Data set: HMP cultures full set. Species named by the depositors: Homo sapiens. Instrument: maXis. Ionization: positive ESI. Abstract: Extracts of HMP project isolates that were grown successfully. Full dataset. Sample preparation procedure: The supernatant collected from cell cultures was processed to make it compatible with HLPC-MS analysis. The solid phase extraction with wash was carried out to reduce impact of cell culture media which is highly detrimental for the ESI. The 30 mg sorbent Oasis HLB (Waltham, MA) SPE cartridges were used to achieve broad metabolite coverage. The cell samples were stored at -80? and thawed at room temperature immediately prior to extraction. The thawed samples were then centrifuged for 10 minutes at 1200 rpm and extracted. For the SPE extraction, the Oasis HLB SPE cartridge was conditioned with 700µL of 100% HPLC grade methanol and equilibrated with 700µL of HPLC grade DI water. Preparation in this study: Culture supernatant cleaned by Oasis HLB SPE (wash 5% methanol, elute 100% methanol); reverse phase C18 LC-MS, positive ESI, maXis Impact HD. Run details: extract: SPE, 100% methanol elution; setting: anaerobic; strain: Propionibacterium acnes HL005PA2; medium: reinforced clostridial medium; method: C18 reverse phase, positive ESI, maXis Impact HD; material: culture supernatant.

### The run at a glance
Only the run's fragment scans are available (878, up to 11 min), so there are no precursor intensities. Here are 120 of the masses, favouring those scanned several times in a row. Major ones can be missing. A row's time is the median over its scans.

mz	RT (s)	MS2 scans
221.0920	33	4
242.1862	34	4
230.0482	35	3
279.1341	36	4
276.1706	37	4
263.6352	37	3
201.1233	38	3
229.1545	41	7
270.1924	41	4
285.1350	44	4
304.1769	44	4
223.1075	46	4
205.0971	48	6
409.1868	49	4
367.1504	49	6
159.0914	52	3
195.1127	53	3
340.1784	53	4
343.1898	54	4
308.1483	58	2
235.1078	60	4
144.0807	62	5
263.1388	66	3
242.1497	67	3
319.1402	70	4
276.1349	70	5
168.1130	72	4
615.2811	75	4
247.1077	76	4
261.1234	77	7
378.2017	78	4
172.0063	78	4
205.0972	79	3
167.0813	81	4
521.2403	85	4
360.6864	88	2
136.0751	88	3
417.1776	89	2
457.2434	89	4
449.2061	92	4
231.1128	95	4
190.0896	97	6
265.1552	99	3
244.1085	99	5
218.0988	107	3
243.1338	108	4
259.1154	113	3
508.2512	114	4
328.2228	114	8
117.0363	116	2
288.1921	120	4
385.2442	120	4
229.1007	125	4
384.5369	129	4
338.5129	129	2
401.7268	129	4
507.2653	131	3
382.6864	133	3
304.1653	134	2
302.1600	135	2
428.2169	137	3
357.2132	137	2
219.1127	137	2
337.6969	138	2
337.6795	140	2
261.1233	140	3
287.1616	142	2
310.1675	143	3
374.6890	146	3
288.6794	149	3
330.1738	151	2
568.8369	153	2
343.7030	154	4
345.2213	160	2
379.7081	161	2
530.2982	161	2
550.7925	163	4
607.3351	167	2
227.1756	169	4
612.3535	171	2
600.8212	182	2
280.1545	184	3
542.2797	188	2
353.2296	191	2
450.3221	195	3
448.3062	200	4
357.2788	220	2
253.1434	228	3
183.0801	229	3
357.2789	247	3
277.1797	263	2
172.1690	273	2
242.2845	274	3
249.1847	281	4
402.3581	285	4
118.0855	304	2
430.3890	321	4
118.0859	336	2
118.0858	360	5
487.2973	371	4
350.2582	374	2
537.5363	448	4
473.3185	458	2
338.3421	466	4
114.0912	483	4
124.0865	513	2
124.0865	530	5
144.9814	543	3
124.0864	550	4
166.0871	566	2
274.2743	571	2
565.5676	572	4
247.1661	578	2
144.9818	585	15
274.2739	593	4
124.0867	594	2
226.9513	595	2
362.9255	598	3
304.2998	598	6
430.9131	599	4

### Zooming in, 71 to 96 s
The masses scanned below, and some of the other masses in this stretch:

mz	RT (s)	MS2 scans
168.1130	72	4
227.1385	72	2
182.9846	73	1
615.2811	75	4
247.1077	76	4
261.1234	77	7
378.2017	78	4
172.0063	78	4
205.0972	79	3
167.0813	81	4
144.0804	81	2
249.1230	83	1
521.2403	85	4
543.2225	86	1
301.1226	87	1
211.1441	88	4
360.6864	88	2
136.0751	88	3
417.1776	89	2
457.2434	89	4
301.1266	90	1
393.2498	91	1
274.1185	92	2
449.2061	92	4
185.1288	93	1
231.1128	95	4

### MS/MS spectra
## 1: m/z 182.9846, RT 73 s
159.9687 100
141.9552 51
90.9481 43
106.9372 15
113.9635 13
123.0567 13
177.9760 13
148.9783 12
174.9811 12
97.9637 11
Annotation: Reads as inorganic or metal-containing ion. Confidence 0.80.

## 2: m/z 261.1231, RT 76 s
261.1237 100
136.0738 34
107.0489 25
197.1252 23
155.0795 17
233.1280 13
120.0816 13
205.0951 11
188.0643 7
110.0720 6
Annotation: Ion formula C14H17N2O3+; adduct and structure open.

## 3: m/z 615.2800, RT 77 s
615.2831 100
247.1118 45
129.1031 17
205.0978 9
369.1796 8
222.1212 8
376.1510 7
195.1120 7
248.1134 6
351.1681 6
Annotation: C26H43N6O9S+; most likely C26H42N6O9S as [M+H]+. No structure assigned. A better scan would help confirm this. Confidence 0.75.
Peak formulas, by exact mass:
  m/z 195.1120 C10H15N2O2+
  m/z 205.0978 C11H13N2O2+
  m/z 351.1681 C13H27N4O5S+
  m/z 615.2831 C26H43N6O9S+ (precursor)

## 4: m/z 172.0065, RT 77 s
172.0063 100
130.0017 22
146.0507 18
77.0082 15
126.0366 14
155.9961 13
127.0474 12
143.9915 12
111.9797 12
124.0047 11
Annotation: Best ion formula, uncertain: C6H6NO3S+. A better scan would help confirm this.

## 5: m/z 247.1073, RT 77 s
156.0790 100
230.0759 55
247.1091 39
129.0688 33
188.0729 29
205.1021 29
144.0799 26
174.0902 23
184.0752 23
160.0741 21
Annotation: C13H15N2O3+; most likely C13H14N2O3 as [M+H]+. No structure assigned.

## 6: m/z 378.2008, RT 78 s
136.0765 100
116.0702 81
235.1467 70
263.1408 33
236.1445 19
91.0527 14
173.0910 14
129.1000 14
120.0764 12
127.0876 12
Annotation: [M+H]+ of C19H27N3O5; a weak lead is Tyr-Val-Pro, CC(C)C(NC(=O)C(N)Cc1ccc(O)cc1)C(=O)N1CCCC1C(=O)O or something close to it. Confidence 0.63. Class: Carboxylic acids and derivatives.
Peak formulas, by exact mass:
  m/z 91.0527 C7H7+
  m/z 116.0702 C5H10NO2+
  m/z 120.0764 C3H10N3O2+
  m/z 136.0765 C8H10NO+
  m/z 173.0910 C7H13N2O3+
  m/z 235.1467 C18H19+
  m/z 236.1445 C17H18N+
  m/z 263.1408 C17H17N3+•

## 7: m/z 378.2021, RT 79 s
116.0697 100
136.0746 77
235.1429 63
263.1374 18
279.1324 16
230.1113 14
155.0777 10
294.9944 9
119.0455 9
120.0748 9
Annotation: [M+H]+ of C19H27N3O5; a weak lead is Tyr-Val-Pro, CC(C)C(NC(=O)C(N)Cc1ccc(O)cc1)C(=O)N1CCCC1C(=O)O or something close to it. Confidence 0.63.
Peak formulas, by exact mass:
  m/z 116.0697 C5H10NO2+
  m/z 119.0455 C3H7N2O3+
  m/z 136.0746 C8H10NO+
  m/z 230.1113 C9H16N3O4+
  m/z 235.1429 C13H19N2O2+
  m/z 263.1374 C14H19N2O3+
  m/z 279.1324 C14H19N2O4+ loss of C5H9NO

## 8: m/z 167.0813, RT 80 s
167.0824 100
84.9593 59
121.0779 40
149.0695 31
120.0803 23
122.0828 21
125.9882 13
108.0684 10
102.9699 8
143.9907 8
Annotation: C8H11N2O2+; most likely C8H10N2O2 as [M+H]+. No structure assigned.

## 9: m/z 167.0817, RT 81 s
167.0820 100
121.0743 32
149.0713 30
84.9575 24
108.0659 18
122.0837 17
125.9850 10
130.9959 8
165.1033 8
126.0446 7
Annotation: Ion formula C8H11N2O2+; adduct and structure open. A better scan would help confirm this.

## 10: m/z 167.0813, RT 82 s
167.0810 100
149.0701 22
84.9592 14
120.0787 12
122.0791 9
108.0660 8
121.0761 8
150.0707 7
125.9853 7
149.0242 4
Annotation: Ion formula C8H11N2O2+; adduct and structure open. A better scan would help confirm this.

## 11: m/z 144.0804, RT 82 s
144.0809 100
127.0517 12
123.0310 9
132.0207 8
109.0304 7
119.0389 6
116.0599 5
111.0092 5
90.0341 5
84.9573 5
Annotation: Ion formula C10H10N+; adduct and structure open. A better scan would help confirm this.

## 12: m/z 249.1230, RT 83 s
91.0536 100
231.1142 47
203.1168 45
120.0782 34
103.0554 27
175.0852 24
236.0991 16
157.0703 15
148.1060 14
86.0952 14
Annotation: C13H17N2O3+; most likely C13H16N2O3 as [M+H]+. No structure assigned. A better scan would help confirm this. Confidence 0.82.
Peak formulas, by exact mass:
  m/z 86.0952 C5H12N+
  m/z 91.0536 C7H7+
  m/z 175.0852 C10H11N2O+ loss of C3H6O2
  m/z 203.1168 C12H15N2O+ loss of CH2O2
Chance of each structure for C13H16N2O3 [M+H]+:
  2-oxo-5-phenyl-N-propyl-1,3-oxazolidine-3-carboxamide, CCCNC(=O)N1CC(c2ccccc2)OC1=O: 19%
  5-benzyl-3-(2-hydroxypropyl)imidazolidine-2,4-dione, CC(O)CN1C(=O)NC(Cc2ccccc2)C1=O: 10%
  other: 71%

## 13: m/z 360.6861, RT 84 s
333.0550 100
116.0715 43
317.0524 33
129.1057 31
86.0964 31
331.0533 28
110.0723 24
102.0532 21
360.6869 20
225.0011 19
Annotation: By mass alone: 86.0964 C5H12N+. Often a marker: 86.0964 (leucine or isoleucine immonium); isomers are possible.

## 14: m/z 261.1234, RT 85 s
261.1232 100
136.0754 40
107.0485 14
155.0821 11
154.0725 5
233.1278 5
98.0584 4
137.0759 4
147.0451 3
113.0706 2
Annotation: Level 3: C14H16N2O3 | [M+H]+ | cyclo(tyrosyl-prolyl) or isomer | O=C1C(Cc2ccc(O)cc2)N=C(O)C2CCCN12.
Peak formulas, by exact mass:
  m/z 107.0485 C7H7O+
  m/z 113.0706 C5H9N2O+
  m/z 136.0754 C8H10NO+
  m/z 154.0725 C7H10N2O2+•
  m/z 155.0821 C7H11N2O2+
  m/z 233.1278 C13H17N2O2+ loss of CO
  m/z 261.1232 C14H17N2O3+ (precursor)

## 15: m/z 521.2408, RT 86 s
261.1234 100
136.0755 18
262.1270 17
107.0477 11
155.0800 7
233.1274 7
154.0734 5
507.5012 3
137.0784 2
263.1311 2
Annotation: Ion formula C28H33N4O6+; adduct and structure open. Confidence 1.00. Class: Carboxylic acids and derivatives.
Peak formulas, by exact mass:
  m/z 136.0755 C8H10NO+
  m/z 155.0800 C7H11N2O2+
  m/z 233.1274 C13H17N2O2+
  m/z 261.1234 C14H17N2O3+

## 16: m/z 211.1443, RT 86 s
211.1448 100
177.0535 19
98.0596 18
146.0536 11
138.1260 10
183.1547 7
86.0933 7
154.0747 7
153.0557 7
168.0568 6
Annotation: Best ion formula, uncertain: C11H19N2O2+.

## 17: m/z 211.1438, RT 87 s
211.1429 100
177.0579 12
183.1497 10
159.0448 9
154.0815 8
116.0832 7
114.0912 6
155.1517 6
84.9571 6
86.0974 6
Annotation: Best ion formula, uncertain: C11H19N2O2+.

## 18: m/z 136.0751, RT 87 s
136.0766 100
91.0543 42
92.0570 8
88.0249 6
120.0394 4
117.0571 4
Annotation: Ion formula C8H10NO+; adduct and structure open. May be an in-source fragment. Confidence 1.00.
Peak formulas, by exact mass:
  m/z 91.0543 C7H7+ loss of CH3NO
  m/z 117.0571 C8H7N+•
  m/z 136.0766 C8H10NO+ (precursor)

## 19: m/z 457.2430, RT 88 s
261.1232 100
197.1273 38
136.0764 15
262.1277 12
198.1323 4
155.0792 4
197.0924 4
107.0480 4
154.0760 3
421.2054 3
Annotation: [M+H]+ of C24H32N4O5; a weak lead is Mabetailiamide, CC(C)C1NC(=O)C2CCCN2C(=O)C(Cc2ccc(O)cc2)NC(=O)C2CCCN2C1=O or something close to it. Confidence 0.59. Class: Carboxylic acids and derivatives.
Peak formulas, by exact mass:
  m/z 136.0764 C8H10NO+
  m/z 197.1273 C10H17N2O2+
  m/z 261.1232 C14H17N2O3+

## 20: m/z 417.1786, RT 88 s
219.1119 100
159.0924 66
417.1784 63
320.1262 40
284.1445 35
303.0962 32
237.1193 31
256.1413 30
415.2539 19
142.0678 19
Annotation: [M+H]+ of C20H24N4O6; a weak lead is O=C(O)CC(NC(=O)C(Cc1c[nH]c2ccccc12)NC(=O)C1CCCN1)C(=O)O or something close to it. A better scan would help confirm this. Confidence 0.58.
Peak formulas, by exact mass:
  m/z 159.0924 C10H11N2+
  m/z 219.1119 C12H15N2O2+
  m/z 237.1193 C7H17N4O5+
  m/z 256.1413 C12H20N2O4+•
  m/z 303.0962 C15H15N2O5+
  m/z 417.1784 C20H25N4O6+ (precursor)

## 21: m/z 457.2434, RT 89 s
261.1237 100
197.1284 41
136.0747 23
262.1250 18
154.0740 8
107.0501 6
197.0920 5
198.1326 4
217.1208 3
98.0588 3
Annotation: [M+H]+ of C24H32N4O5; a weak lead is Mabetailiamide, CC(C)C1NC(=O)C2CCCN2C(=O)C(Cc2ccc(O)cc2)NC(=O)C2CCCN2C1=O or something close to it. Confidence 0.57. Class: Carboxylic acids and derivatives.
Peak formulas, by exact mass:
  m/z 136.0747 C8H10NO+
  m/z 197.0920 C9H13N2O3+
  m/z 197.1284 C10H17N2O2+
  m/z 261.1237 C14H17N2O3+

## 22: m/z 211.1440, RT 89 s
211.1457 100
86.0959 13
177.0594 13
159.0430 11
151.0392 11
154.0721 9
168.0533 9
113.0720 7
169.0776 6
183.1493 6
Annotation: Neutral losses: CO to 183.1493. By mass alone: 86.0959 C5H12N+. Often a marker: 86.0959 (leucine or isoleucine immonium); isomers are possible.

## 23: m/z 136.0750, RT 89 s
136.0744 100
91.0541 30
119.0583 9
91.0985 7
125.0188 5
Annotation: Ion formula C8H10NO+; adduct and structure open. May be an in-source fragment. Confidence 0.95.
Peak formulas, by exact mass:
  m/z 91.0541 C7H7+ loss of CH3NO
  m/z 136.0744 C8H10NO+ (precursor)

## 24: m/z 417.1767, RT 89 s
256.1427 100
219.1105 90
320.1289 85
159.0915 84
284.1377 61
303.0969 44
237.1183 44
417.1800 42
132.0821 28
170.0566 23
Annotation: [M+H]+ of C20H24N4O6; a weak lead is O=C(O)CC(NC(=O)C(Cc1c[nH]c2ccccc12)NC(=O)C1CCCN1)C(=O)O or something close to it. Confidence 0.56.
Peak formulas, by exact mass:
  m/z 159.0915 C10H11N2+
  m/z 219.1105 C12H15N2O2+
  m/z 237.1183 C7H17N4O5+
  m/z 256.1427 C15H18N3O+
  m/z 284.1377 C16H18N3O2+
  m/z 303.0969 C15H15N2O5+
  m/z 417.1800 C20H25N4O6+ (precursor)

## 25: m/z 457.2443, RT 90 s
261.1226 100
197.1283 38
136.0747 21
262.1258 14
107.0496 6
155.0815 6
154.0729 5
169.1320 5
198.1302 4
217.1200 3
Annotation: [M+H]+ of C24H32N4O5; a weak lead is Mabetailiamide, CC(C)C1NC(=O)C2CCCN2C(=O)C(Cc2ccc(O)cc2)NC(=O)C2CCCN2C1=O or something close to it. Confidence 0.58. Class: Carboxylic acids and derivatives.
Peak formulas, by exact mass:
  m/z 107.0496 C7H7O+
  m/z 136.0747 C8H10NO+
  m/z 155.0815 C7H11N2O2+
  m/z 169.1320 C9H17N2O+
  m/z 197.1283 C10H17N2O2+
  m/z 261.1226 C14H17N2O3+

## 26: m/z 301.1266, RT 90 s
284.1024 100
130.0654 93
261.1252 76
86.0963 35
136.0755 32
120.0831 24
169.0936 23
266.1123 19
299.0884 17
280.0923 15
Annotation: Best ion formula, uncertain: C13H18N4NaO3+. A better scan would help confirm this.

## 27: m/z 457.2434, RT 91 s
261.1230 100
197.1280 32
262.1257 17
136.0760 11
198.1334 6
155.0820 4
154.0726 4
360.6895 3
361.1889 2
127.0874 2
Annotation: [M+H]+ of C24H32N4O5; a weak lead is Mabetailiamide, CC(C)C1NC(=O)C2CCCN2C(=O)C(Cc2ccc(O)cc2)NC(=O)C2CCCN2C1=O or something close to it. Confidence 0.59. Class: Carboxylic acids and derivatives.
Peak formulas, by exact mass:
  m/z 136.0760 C8H10NO+
  m/z 155.0820 C7H11N2O2+
  m/z 197.1280 C10H17N2O2+
  m/z 261.1230 C14H17N2O3+

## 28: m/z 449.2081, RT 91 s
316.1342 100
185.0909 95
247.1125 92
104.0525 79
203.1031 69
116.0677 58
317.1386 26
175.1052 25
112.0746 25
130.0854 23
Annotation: C18H33N4O7S+; most likely C18H32N4O7S as [M+H]+. No structure assigned. Confidence 0.75.
Peak formulas, by exact mass:
  m/z 104.0525 C4H10NS+
  m/z 112.0746 C6H10NO+
  m/z 130.0854 C6H12NO2+
  m/z 185.0909 C8H13N2O3+
  m/z 203.1031 C8H15N2O4+
  m/z 247.1125 C15H19OS+
Chance of each structure for C18H32N4O7S [M+H]+:
  CSCCC(NC(=O)C(NC(=O)C(N)C(C)O)C(C)O)C(=O)N1CCCC1C(=O)O: 38%
  other: 62%

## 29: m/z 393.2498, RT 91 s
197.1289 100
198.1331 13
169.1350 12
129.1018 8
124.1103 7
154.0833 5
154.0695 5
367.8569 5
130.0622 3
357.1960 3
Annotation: Best ion formula, uncertain: C20H33N4O4+. Confidence 0.81.
Peak formulas, by exact mass:
  m/z 129.1018 C6H13N2O+
  m/z 197.1289 C10H17N2O2+

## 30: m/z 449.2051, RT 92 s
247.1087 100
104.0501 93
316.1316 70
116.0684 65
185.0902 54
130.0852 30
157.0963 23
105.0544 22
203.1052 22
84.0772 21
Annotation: C18H33N4O7S+; most likely C18H32N4O7S as [M+H]+. No structure assigned. Confidence 0.75.
Peak formulas, by exact mass:
  m/z 104.0501 C7H6N+
  m/z 130.0852 C6H12NO2+
  m/z 157.0963 C7H13N2O2+
  m/z 185.0902 C8H13N2O3+
  m/z 203.1052 C13H15O2+
  m/z 247.1087 C10H19N2O3S+
  m/z 316.1316 C13H22N3O4S+
Chance of each structure for C18H32N4O7S [M+H]+:
  CSCCC(NC(=O)C(NC(=O)C(N)C(C)O)C(C)O)C(=O)N1CCCC1C(=O)O: 44%
  other: 56%

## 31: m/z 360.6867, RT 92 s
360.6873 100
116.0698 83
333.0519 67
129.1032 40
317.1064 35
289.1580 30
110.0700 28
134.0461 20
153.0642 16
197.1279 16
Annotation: By mass alone: 116.0698 C5H10NO2+.

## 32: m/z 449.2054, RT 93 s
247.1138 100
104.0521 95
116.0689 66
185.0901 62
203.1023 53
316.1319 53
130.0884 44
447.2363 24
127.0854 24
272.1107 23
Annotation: C18H33N4O7S+; most likely C18H32N4O7S as [M+H]+. No structure assigned. Confidence 0.89.
Peak formulas, by exact mass:
  m/z 104.0521 C4H10NS+
  m/z 127.0854 C6H11N2O+
  m/z 185.0901 C8H13N2O3+
  m/z 203.1023 C8H15N2O4+
  m/z 247.1138 C15H19OS+
  m/z 316.1319 C13H22N3O4S+
Chance of each structure for C18H32N4O7S [M+H]+:
  CSCCC(NC(=O)C(NC(=O)C(N)C(C)O)C(C)O)C(=O)N1CCCC1C(=O)O: 54%
  other: 46%

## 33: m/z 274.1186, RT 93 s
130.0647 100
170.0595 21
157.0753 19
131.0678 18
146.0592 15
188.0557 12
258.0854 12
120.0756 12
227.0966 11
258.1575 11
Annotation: Best ion formula, uncertain: C14H16N3O3+. Confidence 0.60.
Peak formulas, by exact mass:
  m/z 120.0756 C3H10N3O2+
  m/z 130.0647 C9H8N+
  m/z 146.0592 C9H8NO+
  m/z 157.0753 C10H9N2+
  m/z 170.0595 C11H8NO+
  m/z 258.0854 C13H12N3O3+ loss of CH4

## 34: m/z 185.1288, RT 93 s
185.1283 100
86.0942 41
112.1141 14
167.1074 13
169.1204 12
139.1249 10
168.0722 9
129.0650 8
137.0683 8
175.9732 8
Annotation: Best ion formula, uncertain: C9H17N2O2+.

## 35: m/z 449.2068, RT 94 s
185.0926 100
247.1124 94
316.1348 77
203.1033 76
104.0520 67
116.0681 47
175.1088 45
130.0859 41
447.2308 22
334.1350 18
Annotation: C18H33N4O7S+; most likely C18H32N4O7S as [M+H]+. No structure assigned. Confidence 0.75.
Peak formulas, by exact mass:
  m/z 104.0520 C4H10NS+
  m/z 130.0859 C6H12NO2+
  m/z 175.1088 C10H13N3+•
  m/z 185.0926 C8H13N2O3+
  m/z 203.1033 C8H15N2O4+
  m/z 334.1350 C17H22N2O3S+•
Chance of each structure for C18H32N4O7S [M+H]+:
  CSCCC(NC(=O)C(NC(=O)C(N)C(C)O)C(C)O)C(=O)N1CCCC1C(=O)O: 44%
  CSCCC(NC(=O)C1CCCN1C(=O)C(NC(=O)C(N)C(C)O)C(C)O)C(=O)O (in silico): 3%
  other: 53%

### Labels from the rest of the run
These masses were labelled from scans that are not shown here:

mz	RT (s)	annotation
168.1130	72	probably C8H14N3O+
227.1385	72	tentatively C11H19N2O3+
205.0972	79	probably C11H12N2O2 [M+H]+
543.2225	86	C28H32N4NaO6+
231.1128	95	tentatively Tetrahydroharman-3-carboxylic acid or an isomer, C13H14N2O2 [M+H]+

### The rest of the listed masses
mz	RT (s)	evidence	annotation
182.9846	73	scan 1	probably an inorganic or metal-containing ion
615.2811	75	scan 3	probably C26H42N6O9S [M+H]+
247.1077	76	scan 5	probably C13H14N2O3 [M+H]+
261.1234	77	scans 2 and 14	tentatively cyclo(tyrosyl-prolyl) or an isomer, C14H16N2O3 [M+H]+
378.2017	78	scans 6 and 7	tentatively Tyr-Val-Pro or an isomer, C19H27N3O5 [M+H]+
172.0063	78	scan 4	tentatively C6H6NO3S+
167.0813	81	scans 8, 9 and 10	probably C8H10N2O2 [M+H]+
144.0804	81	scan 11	probably C10H10N+
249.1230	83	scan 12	probably C13H16N2O3 [M+H]+
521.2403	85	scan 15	C28H33N4O6+
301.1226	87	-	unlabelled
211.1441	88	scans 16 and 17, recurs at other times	tentatively C11H19N2O2+ (perhaps background, or a peak's tail)
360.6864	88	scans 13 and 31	unlabelled
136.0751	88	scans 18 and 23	C8H10NO+
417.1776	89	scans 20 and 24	tentatively O=C(O)CC(NC(=O)C(Cc1c[nH]c2ccccc12)NC(=O)C1CCCN1)C(=O)O or an isomer, C20H24N4O6 [M+H]+
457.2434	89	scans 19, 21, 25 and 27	tentatively Mabetailiamide or an isomer, C24H32N4O5 [M+H]+
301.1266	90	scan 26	tentatively C13H18N4NaO3+
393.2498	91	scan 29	tentatively C20H33N4O4+
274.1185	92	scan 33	tentatively C14H16N3O3+
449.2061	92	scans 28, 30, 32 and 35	probably C18H32N4O7S [M+H]+
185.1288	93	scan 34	tentatively C9H17N2O2+